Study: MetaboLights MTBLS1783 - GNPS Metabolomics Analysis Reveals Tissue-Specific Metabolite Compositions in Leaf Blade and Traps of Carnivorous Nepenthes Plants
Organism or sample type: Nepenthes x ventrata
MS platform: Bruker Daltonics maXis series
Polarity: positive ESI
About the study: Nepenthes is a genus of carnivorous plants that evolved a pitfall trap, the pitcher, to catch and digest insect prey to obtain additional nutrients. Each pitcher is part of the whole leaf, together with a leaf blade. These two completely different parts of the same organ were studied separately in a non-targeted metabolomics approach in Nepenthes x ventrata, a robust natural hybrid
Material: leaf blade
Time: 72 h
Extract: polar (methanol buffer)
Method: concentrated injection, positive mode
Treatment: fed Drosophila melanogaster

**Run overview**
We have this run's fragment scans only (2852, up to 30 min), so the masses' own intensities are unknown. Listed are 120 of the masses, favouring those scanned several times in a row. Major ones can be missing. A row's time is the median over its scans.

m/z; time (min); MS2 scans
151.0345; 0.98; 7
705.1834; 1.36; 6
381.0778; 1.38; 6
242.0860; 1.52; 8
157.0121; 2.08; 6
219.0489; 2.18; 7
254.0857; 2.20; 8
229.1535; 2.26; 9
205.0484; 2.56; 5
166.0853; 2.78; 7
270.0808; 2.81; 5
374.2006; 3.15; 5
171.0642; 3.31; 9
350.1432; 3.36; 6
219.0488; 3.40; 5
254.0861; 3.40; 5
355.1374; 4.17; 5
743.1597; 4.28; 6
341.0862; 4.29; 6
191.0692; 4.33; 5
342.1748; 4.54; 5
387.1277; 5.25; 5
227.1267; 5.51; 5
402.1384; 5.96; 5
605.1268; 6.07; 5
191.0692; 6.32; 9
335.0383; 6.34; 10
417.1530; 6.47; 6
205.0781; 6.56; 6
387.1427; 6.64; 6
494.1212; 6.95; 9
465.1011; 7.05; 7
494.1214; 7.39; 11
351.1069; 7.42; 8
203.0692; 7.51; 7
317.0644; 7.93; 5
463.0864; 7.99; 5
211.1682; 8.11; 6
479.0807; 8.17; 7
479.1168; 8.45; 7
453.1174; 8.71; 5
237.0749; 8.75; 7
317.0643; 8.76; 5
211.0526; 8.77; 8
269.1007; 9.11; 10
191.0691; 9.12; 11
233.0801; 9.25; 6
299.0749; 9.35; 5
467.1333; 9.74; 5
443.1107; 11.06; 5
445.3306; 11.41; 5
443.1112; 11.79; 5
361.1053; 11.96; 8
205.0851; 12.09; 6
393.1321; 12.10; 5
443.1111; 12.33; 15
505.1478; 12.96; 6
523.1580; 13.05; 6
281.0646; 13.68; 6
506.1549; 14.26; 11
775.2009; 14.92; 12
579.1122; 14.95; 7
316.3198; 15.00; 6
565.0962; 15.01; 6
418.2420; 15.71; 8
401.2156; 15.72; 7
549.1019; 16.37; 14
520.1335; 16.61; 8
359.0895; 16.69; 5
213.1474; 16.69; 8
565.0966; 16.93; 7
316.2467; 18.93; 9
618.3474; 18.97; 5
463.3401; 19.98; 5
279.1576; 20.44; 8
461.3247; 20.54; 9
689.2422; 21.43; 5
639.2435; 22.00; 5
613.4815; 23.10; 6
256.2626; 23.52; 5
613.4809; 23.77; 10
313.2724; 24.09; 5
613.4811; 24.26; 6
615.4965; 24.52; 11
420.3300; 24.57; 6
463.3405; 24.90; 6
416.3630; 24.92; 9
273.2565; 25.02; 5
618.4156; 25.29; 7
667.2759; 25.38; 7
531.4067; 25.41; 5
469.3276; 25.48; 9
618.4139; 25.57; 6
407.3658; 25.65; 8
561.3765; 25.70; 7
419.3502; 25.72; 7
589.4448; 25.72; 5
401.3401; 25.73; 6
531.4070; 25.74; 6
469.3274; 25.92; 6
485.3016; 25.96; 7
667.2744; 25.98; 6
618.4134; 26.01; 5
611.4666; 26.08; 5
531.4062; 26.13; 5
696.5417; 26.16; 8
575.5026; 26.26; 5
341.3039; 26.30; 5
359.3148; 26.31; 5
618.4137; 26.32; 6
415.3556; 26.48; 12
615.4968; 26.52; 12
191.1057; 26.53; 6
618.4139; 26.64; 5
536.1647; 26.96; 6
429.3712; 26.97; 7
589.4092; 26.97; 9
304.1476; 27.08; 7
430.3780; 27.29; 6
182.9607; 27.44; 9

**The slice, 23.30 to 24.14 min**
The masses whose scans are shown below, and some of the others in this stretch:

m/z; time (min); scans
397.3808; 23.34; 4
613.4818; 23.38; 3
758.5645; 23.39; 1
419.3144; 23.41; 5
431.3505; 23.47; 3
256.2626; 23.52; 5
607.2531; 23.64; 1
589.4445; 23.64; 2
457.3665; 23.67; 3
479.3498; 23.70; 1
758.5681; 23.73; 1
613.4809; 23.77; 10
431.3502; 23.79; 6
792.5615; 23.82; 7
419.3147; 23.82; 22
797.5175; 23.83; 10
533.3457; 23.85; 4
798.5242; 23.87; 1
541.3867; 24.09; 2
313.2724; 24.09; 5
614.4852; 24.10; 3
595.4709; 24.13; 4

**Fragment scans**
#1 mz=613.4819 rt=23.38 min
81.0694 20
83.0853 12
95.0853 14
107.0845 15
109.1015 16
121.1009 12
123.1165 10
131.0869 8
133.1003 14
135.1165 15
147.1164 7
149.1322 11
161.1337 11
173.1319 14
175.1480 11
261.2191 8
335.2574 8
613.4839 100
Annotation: Ion C39H65O5+, likely [M+H]+ of C39H64O5; structure open. (p = 0.93). Likely class: Glycerolipids.
Peak formulas, by exact mass:
  613.4839 precursor
  335.2574 C21H35O3+
  261.2191 C18H29O+
  175.1480 C13H19+
  173.1319 C13H17+
  149.1322 C11H17+
  147.1164 C11H15+
  135.1165 C10H15+
  133.1003 C10H13+
  123.1165 C9H15+
  121.1009 C9H13+
  109.1015 C8H13+
  107.0845 C8H11+
  95.0853 C7H11+
  83.0853 C6H11+
  81.0694 C6H9+

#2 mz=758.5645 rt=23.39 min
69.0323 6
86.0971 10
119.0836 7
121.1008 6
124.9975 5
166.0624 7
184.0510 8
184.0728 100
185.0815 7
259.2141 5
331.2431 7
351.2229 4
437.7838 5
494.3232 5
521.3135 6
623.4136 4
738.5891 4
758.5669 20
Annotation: Level 3: PC 34:2 | C42H80NO8P | [M+H]+.
Peak formulas, by exact mass:
  758.5669 precursor
  494.3232 C24H49NO7P+
  331.2431 C25H31+
  185.0815 C9H13O4+
  184.0728 C5H15NO4P+
  166.0624 C5H13NO3P+
  121.1008 C9H13+
  86.0971 C5H12N+
  69.0323 C4H5O+

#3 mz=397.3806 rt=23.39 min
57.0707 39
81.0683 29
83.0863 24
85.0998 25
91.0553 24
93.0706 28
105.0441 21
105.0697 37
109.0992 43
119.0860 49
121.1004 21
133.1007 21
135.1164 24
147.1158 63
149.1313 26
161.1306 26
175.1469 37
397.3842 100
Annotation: The ion is C29H49+. (p = 1.00).
Peak formulas, by exact mass:
  397.3842 precursor
  175.1469 C13H19+
  149.1313 C11H17+
  147.1158 C11H15+
  135.1164 C10H15+
  133.1007 C10H13+
  121.1004 C9H13+
  119.0860 C9H11+
  105.0697 C8H9+
  93.0706 C7H9+
  83.0863 C6H11+
  57.0707 C4H9+

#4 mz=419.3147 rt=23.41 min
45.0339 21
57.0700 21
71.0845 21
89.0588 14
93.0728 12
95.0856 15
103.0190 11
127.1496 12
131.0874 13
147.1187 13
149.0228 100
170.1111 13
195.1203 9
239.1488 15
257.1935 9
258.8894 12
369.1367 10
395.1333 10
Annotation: The ion is C26H43O4+. (p = 0.96). Likely class: Benzene and substituted derivatives.
Structure candidates for C26H42O4 [M+H]+, most likely first:
  24% Diisononyl phthalate, CC(C)CCCCCCOC(=O)c1ccccc1C(=O)OCCCCCCC(C)C
  4% bis(2,6-dimethylheptyl) benzene-1,2-dicarboxylate, CC(C)CCCC(C)COC(=O)c1ccccc1C(=O)OCC(C)CCCC(C)C
  4% bis(4,6-dimethylheptyl) benzene-1,2-dicarboxylate, CC(C)CC(C)CCCOC(=O)c1ccccc1C(=O)OCCCC(C)CC(C)C
  4% Octyl decyl phthalate, CCCCCCCCCCOC(=O)c1ccccc1C(=O)OCCCCCCCC
  4% bis(2-ethylheptyl) benzene-1,2-dicarboxylate, CCCCCC(CC)COC(=O)c1ccccc1C(=O)OCC(CC)CCCCC
  60% something else
Peak formulas, by exact mass:
  149.0228 C8H5O3+
  95.0856 C7H11+
  71.0845 C5H11+
  57.0700 C4H9+
  45.0339 C2H5O+

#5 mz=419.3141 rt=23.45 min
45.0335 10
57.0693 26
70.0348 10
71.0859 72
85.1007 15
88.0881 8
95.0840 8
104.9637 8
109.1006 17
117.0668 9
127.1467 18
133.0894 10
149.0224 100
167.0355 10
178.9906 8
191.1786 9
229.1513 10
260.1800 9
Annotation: Ion C26H43O4+, likely [M+H]+ of C26H42O4; structure open. (p = 0.90). Likely class: Benzene and substituted derivatives.
Structure candidates for C26H42O4 [M+H]+, most likely first:
  25% Maxacalcitol, C=C1C(=CC=C2CCCC3(C)C2CCC3C(C)OCCC(C)(C)O)CC(O)CC1O
  8% Diisononyl phthalate, CC(C)CCCCCCOC(=O)c1ccccc1C(=O)OCCCCCCC(C)C
  7% bis(4,5,5-trimethylhexyl) benzene-1,2-dicarboxylate, CC(CCCOC(=O)c1ccccc1C(=O)OCCCC(C)C(C)(C)C)C(C)(C)C
  4% Octyl decyl phthalate, CCCCCCCCCCOC(=O)c1ccccc1C(=O)OCCCCCCCC
  56% something else
Peak formulas, by exact mass:
  191.1786 C14H23+
  149.0224 C8H5O3+
  109.1006 C8H13+
  85.1007 C6H13+
  71.0859 C5H11+
  57.0693 C4H9+
  45.0335 C2H5O+

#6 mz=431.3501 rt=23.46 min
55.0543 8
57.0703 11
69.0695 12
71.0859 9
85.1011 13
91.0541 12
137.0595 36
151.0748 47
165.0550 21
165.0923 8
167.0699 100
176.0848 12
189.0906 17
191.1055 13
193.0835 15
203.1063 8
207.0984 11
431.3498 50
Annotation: Ion formula probably C28H47O3+. (p = 0.72).
Peak formulas, by exact mass:
  431.3498 precursor
  203.1063 C13H15O2+
  191.1055 C12H15O2+
  189.0906 C12H13O2+
  167.0699 C9H11O3+
  165.0550 C9H9O3+
  151.0748 C9H11O2+
  137.0595 C8H9O2+
  91.0541 C7H7+
  85.1011 C6H13+
  71.0859 C5H11+
  69.0695 C5H9+
  57.0703 C4H9+
  55.0543 C4H7+

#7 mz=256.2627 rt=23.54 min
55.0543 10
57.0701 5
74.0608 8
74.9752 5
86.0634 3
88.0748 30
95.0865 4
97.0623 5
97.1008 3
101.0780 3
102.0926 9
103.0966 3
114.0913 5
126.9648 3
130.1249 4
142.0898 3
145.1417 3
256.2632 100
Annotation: Ion C16H34NO+, likely [M+H]+ of C16H33NO; structure open. (p = 0.96). Likely class: Fatty Acyls.
Structure candidates for C16H33NO [M+H]+, most likely first:
  25% Palmitamide, CCCCCCCCCCCCCCCC(N)=O
  75% something else
Peak formulas, by exact mass:
  256.2632 precursor
  114.0913 C6H12NO+
  97.1008 C7H13+
  88.0748 C4H10NO+
  74.0608 C3H8NO+
  57.0701 C4H9+
  55.0543 C4H7+

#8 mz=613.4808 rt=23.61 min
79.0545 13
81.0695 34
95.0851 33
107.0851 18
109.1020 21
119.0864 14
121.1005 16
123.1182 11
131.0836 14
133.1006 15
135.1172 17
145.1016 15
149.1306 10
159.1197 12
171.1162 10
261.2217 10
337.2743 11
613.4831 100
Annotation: Ion formula probably C39H65O5+.
Peak formulas, by exact mass:
  613.4831 precursor
  337.2743 C21H37O3+
  261.2217 C18H29O+
  171.1162 C13H15+
  145.1016 C11H13+
  135.1172 C10H15+
  133.1006 C10H13+
  121.1005 C9H13+
  109.1020 C8H13+
  107.0851 C8H11+
  95.0851 C7H11+
  81.0695 C6H9+
  79.0545 C6H7+

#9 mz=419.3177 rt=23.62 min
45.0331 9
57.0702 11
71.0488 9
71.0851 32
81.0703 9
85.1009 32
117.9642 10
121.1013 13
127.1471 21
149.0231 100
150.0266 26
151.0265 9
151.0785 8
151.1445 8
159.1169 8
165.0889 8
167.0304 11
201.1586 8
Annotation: Small ions: 159.1169 C12H15+, 127.1471 C9H19+, 121.1013 C9H13+, 85.1009 C6H13+, 81.0703 C6H9+, 71.0851 C5H11+, 57.0702 C4H9+, 45.0331 C2H5O+.

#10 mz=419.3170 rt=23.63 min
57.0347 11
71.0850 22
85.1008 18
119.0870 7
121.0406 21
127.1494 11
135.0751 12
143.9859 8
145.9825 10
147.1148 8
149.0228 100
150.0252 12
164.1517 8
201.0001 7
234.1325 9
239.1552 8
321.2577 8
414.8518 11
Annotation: Small ions: 85.1008 C6H13+, 71.0850 C5H11+.

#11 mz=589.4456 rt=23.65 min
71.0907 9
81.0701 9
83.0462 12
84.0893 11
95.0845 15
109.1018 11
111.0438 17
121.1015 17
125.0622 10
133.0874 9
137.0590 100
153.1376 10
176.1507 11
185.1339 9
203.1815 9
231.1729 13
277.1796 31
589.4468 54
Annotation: Ion formula probably C36H61O6+. A better scan would help confirm this. (p = 0.81).
Peak formulas, by exact mass:
  589.4468 precursor
  277.1796 C17H25O3+
  231.1729 C16H23O+
  137.0590 C8H9O2+
  121.1015 C9H13+
  111.0438 C6H7O2+
  109.1018 C8H13+
  95.0845 C7H11+
  81.0701 C6H9+

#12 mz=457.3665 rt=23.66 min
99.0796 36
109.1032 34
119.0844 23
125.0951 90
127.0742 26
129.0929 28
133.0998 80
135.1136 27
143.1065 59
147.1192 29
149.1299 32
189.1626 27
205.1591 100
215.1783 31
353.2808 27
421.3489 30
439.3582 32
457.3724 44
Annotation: The ion is C30H49O3+.

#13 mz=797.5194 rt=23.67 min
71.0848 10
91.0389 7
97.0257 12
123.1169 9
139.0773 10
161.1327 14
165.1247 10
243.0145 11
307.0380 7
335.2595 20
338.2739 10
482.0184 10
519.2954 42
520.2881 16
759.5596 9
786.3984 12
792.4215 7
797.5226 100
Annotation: Small ions: 161.1327 C12H17+, 123.1169 C9H15+, 91.0389 C3H7O3+, 71.0848 C5H11+.

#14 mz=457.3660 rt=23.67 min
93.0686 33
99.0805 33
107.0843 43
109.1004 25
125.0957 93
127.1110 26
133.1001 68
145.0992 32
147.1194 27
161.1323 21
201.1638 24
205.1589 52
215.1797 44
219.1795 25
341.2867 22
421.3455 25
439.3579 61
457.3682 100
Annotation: The ion is C30H49O3+. (p = 1.00).
Peak formulas, by exact mass:
  457.3682 precursor
  439.3579 C30H47O2+
  421.3455 C30H45O+
  215.1797 C16H23+
  205.1589 C14H21O+
  201.1638 C15H21+
  161.1323 C12H17+
  133.1001 C10H13+
  127.1110 C8H15O+
  125.0957 C8H13O+
  109.1004 C8H13+
  107.0843 C8H11+
  99.0805 C6H11O+

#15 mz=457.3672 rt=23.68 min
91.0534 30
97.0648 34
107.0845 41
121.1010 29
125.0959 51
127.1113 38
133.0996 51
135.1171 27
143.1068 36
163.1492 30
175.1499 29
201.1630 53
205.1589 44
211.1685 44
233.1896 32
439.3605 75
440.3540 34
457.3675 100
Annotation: Ion formula probably C30H49O3+. (p = 0.88).
Peak formulas, by exact mass:
  457.3675 precursor
  233.1896 C16H25O+
  211.1685 C13H23O2+
  205.1589 C14H21O+
  201.1630 C15H21+
  143.1068 C8H15O2+
  135.1171 C10H15+
  127.1113 C8H15O+
  125.0959 C8H13O+
  121.1010 C9H13+
  107.0845 C8H11+
  97.0648 C6H9O+
  91.0534 C7H7+

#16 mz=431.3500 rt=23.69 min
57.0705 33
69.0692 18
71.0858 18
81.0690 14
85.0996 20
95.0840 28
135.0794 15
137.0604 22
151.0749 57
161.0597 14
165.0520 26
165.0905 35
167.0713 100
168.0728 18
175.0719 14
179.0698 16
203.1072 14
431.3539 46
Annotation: Ion C28H47O3+, likely [M+H]+ of C28H46O3; structure open. (p = 0.72).
Structure candidates for C28H46O3 [M+H]+, most likely first:
  25% CC(=CCC1=C(O)C(C)=C(C)C(=O)C1=O)CCCC(C)CCCC(C)CCCC(C)C
  19% CC1=C(C)C2=C(CCC(C)(CCCC(C)CCCC(C)CCCC(C)C)O2)C(=O)C1=O
  3% 2-hexadecyl-2,7,8-trimethyl-3,4-dihydrochromene-5,6-dione, CCCCCCCCCCCCCCCCC1(C)CCC2=C(O1)C(C)=C(C)C(=O)C2=O
  53% something else
Peak formulas, by exact mass:
  431.3539 precursor
  203.1072 C13H15O2+
  179.0698 C10H11O3+
  165.0905 C10H13O2+
  161.0597 C10H9O2+
  151.0749 C9H11O2+
  137.0604 C8H9O2+
  135.0794 C9H11O+
  81.0690 C6H9+
  71.0858 C5H11+
  69.0692 C5H9+
  57.0705 C4H9+

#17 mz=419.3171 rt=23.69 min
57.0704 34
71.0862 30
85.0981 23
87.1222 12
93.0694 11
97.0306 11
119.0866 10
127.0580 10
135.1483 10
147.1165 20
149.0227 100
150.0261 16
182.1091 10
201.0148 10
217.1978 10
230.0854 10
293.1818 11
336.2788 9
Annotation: Small ions: 147.1165 C11H15+, 93.0694 C7H9+, 71.0862 C5H11+, 57.0704 C4H9+. Ranked ion formulas (unconfirmed): C23H47O4S+, score 0.19.

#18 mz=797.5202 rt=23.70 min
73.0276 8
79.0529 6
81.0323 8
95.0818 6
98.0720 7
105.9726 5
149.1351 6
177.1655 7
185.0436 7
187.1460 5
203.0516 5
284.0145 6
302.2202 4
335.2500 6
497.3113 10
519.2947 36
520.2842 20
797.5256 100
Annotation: Small ions: 73.0276 C3H5O2+.

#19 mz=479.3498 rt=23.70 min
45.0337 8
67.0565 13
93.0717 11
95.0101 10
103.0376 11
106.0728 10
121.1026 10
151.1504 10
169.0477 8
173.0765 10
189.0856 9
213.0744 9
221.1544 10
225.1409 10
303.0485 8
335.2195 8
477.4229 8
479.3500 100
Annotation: Ion formula probably C30H48NaO3+. Another ion of the same compound would help confirm this.

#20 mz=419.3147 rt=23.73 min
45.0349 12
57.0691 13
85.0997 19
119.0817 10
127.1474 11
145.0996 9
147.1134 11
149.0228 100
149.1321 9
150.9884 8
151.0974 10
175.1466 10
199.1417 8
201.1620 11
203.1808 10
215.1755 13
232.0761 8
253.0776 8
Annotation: The ion is C26H43O4+. (p = 0.95). Likely class: Benzene and substituted derivatives. A better scan would help confirm this.
Peak formulas, by exact mass:
  149.1321 C11H17+
  149.0228 C8H5O3+
  127.1474 C9H19+
  57.0691 C4H9+

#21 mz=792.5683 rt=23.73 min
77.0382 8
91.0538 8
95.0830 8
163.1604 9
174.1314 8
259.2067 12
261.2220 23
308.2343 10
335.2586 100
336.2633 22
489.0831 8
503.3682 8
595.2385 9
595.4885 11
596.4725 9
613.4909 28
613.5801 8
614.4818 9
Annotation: Ion formula probably C42H83NO10P+. (p = 0.58).
Peak formulas, by exact mass:
  595.4885 C36H67O6+
  335.2586 C21H35O3+
  308.2343 C15H35NO3P+
  261.2220 C18H29O+
  259.2067 C18H27O+
  91.0538 C7H7+
  77.0382 C6H5+

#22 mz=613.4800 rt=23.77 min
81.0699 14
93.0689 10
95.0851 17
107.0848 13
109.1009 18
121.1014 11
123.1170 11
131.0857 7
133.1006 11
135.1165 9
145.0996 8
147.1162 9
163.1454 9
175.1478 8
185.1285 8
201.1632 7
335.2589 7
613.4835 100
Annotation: The ion is C39H65O5+. (p = 1.00). Likely class: Glycerolipids.
Peak formulas, by exact mass:
  613.4835 precursor
  335.2589 C21H35O3+
  201.1632 C15H21+
  175.1478 C13H19+
  147.1162 C11H15+
  135.1165 C10H15+
  133.1006 C10H13+
  131.0857 C10H11+
  123.1170 C9H15+
  121.1014 C9H13+
  109.1009 C8H13+
  107.0848 C8H11+
  95.0851 C7H11+
  93.0689 C7H9+
  81.0699 C6H9+

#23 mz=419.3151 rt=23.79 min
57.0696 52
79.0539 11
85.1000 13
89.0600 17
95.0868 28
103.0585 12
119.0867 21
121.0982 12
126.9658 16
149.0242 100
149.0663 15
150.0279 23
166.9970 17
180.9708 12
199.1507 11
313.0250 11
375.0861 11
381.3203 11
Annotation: Ion formula probably C26H43O4+.

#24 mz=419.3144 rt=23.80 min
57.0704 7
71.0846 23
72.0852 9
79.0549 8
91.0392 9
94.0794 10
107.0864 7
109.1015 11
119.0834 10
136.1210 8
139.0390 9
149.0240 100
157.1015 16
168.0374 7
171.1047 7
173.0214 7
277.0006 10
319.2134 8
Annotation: The ion is C26H43O4+.

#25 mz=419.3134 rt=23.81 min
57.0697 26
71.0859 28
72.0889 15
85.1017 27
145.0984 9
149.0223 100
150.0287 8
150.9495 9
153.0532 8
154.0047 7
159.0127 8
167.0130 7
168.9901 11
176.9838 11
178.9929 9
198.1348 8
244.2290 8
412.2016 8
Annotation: Tentatively Maxacalcitol, C=C1C(=CC=C2CCCC3(C)C2CCC3C(C)OCCC(C)(C)O)CC(O)CC1O or a related isomer (C26H42O4, [M+H]+). (p = 0.55). Likely class: Benzene and substituted derivatives.
Structure candidates for C26H42O4 [M+H]+, most likely first:
  34% Maxacalcitol, C=C1C(=CC=C2CCCC3(C)C2CCC3C(C)OCCC(C)(C)O)CC(O)CC1O
  8% Diisononyl phthalate, CC(C)CCCCCCOC(=O)c1ccccc1C(=O)OCCCCCCC(C)C
  5% Octyl decyl phthalate, CCCCCCCCCCOC(=O)c1ccccc1C(=O)OCCCCCCCC
  53% something else
Peak formulas, by exact mass:
  149.0223 C8H5O3+
  85.1017 C6H13+
  71.0859 C5H11+
  57.0697 C4H9+

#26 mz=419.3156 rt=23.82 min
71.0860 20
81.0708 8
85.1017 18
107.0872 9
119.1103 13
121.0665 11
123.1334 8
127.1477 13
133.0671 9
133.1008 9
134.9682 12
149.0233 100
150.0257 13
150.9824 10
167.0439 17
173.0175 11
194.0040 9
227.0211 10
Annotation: Tentatively Maxacalcitol, C=C1C(=CC=C2CCCC3(C)C2CCC3C(C)OCCC(C)(C)O)CC(O)CC1O or a related isomer (C26H42O4, [M+H]+). A better scan would help confirm this. (p = 0.51).
Structure candidates for C26H42O4 [M+H]+, most likely first:
  24% Maxacalcitol, C=C1C(=CC=C2CCCC3(C)C2CCC3C(C)OCCC(C)(C)O)CC(O)CC1O
  6% Diisononyl phthalate, CC(C)CCCCCCOC(=O)c1ccccc1C(=O)OCCCCCCC(C)C
  4% Octyl decyl phthalate, CCCCCCCCCCOC(=O)c1ccccc1C(=O)OCCCCCCCC
  66% something else
Peak formulas, by exact mass:
  149.0233 C8H5O3+
  133.1008 C10H13+
  127.1477 C9H19+
  85.1017 C6H13+
  71.0860 C5H11+

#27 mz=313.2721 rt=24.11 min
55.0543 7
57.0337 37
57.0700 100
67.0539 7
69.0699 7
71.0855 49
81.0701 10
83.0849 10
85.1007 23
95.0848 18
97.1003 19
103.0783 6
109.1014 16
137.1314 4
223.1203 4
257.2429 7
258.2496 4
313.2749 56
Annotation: The ion is C19H37O3+. (p = 1.00). Likely class: Glycerolipids.
Peak formulas, by exact mass:
  313.2749 precursor
  109.1014 C8H13+
  97.1003 C7H13+
  95.0848 C7H11+
  85.1007 C6H13+
  83.0849 C6H11+
  81.0701 C6H9+
  71.0855 C5H11+
  69.0699 C5H9+
  67.0539 C5H7+
  57.0700 C4H9+
  57.0337 C3H5O+
  55.0543 C4H7+

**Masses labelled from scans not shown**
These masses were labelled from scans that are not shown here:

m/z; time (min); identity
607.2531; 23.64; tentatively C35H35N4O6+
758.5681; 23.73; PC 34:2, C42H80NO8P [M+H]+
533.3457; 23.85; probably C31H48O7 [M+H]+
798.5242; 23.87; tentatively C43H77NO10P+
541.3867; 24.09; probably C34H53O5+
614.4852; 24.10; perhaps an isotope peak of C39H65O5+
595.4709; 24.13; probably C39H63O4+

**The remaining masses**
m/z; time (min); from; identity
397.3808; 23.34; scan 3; C29H49+
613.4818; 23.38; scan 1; probably C39H64O5 [M+H]+
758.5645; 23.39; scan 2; PC 34:2, C42H80NO8P [M+H]+
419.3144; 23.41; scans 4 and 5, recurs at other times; probably C26H42O4 [M+H]+ (perhaps background, or a peak's tail)
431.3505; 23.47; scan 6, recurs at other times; tentatively C28H47O3+ (perhaps background, or a peak's tail)
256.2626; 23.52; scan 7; probably C16H33NO [M+H]+
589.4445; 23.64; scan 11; tentatively C36H61O6+
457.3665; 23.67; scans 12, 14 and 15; probably C30H49O3+
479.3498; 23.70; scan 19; tentatively C30H48NaO3+
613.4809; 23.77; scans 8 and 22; tentatively C39H65O5+
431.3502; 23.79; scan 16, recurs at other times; probably C28H46O3 [M+H]+ (perhaps background, or a peak's tail)
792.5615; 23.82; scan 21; tentatively C42H83NO10P+
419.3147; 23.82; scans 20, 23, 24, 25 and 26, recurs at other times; tentatively Maxacalcitol or an isomer, C26H42O4 [M+H]+ (perhaps background, or a peak's tail)
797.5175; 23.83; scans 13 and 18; unknown
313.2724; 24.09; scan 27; C19H37O3+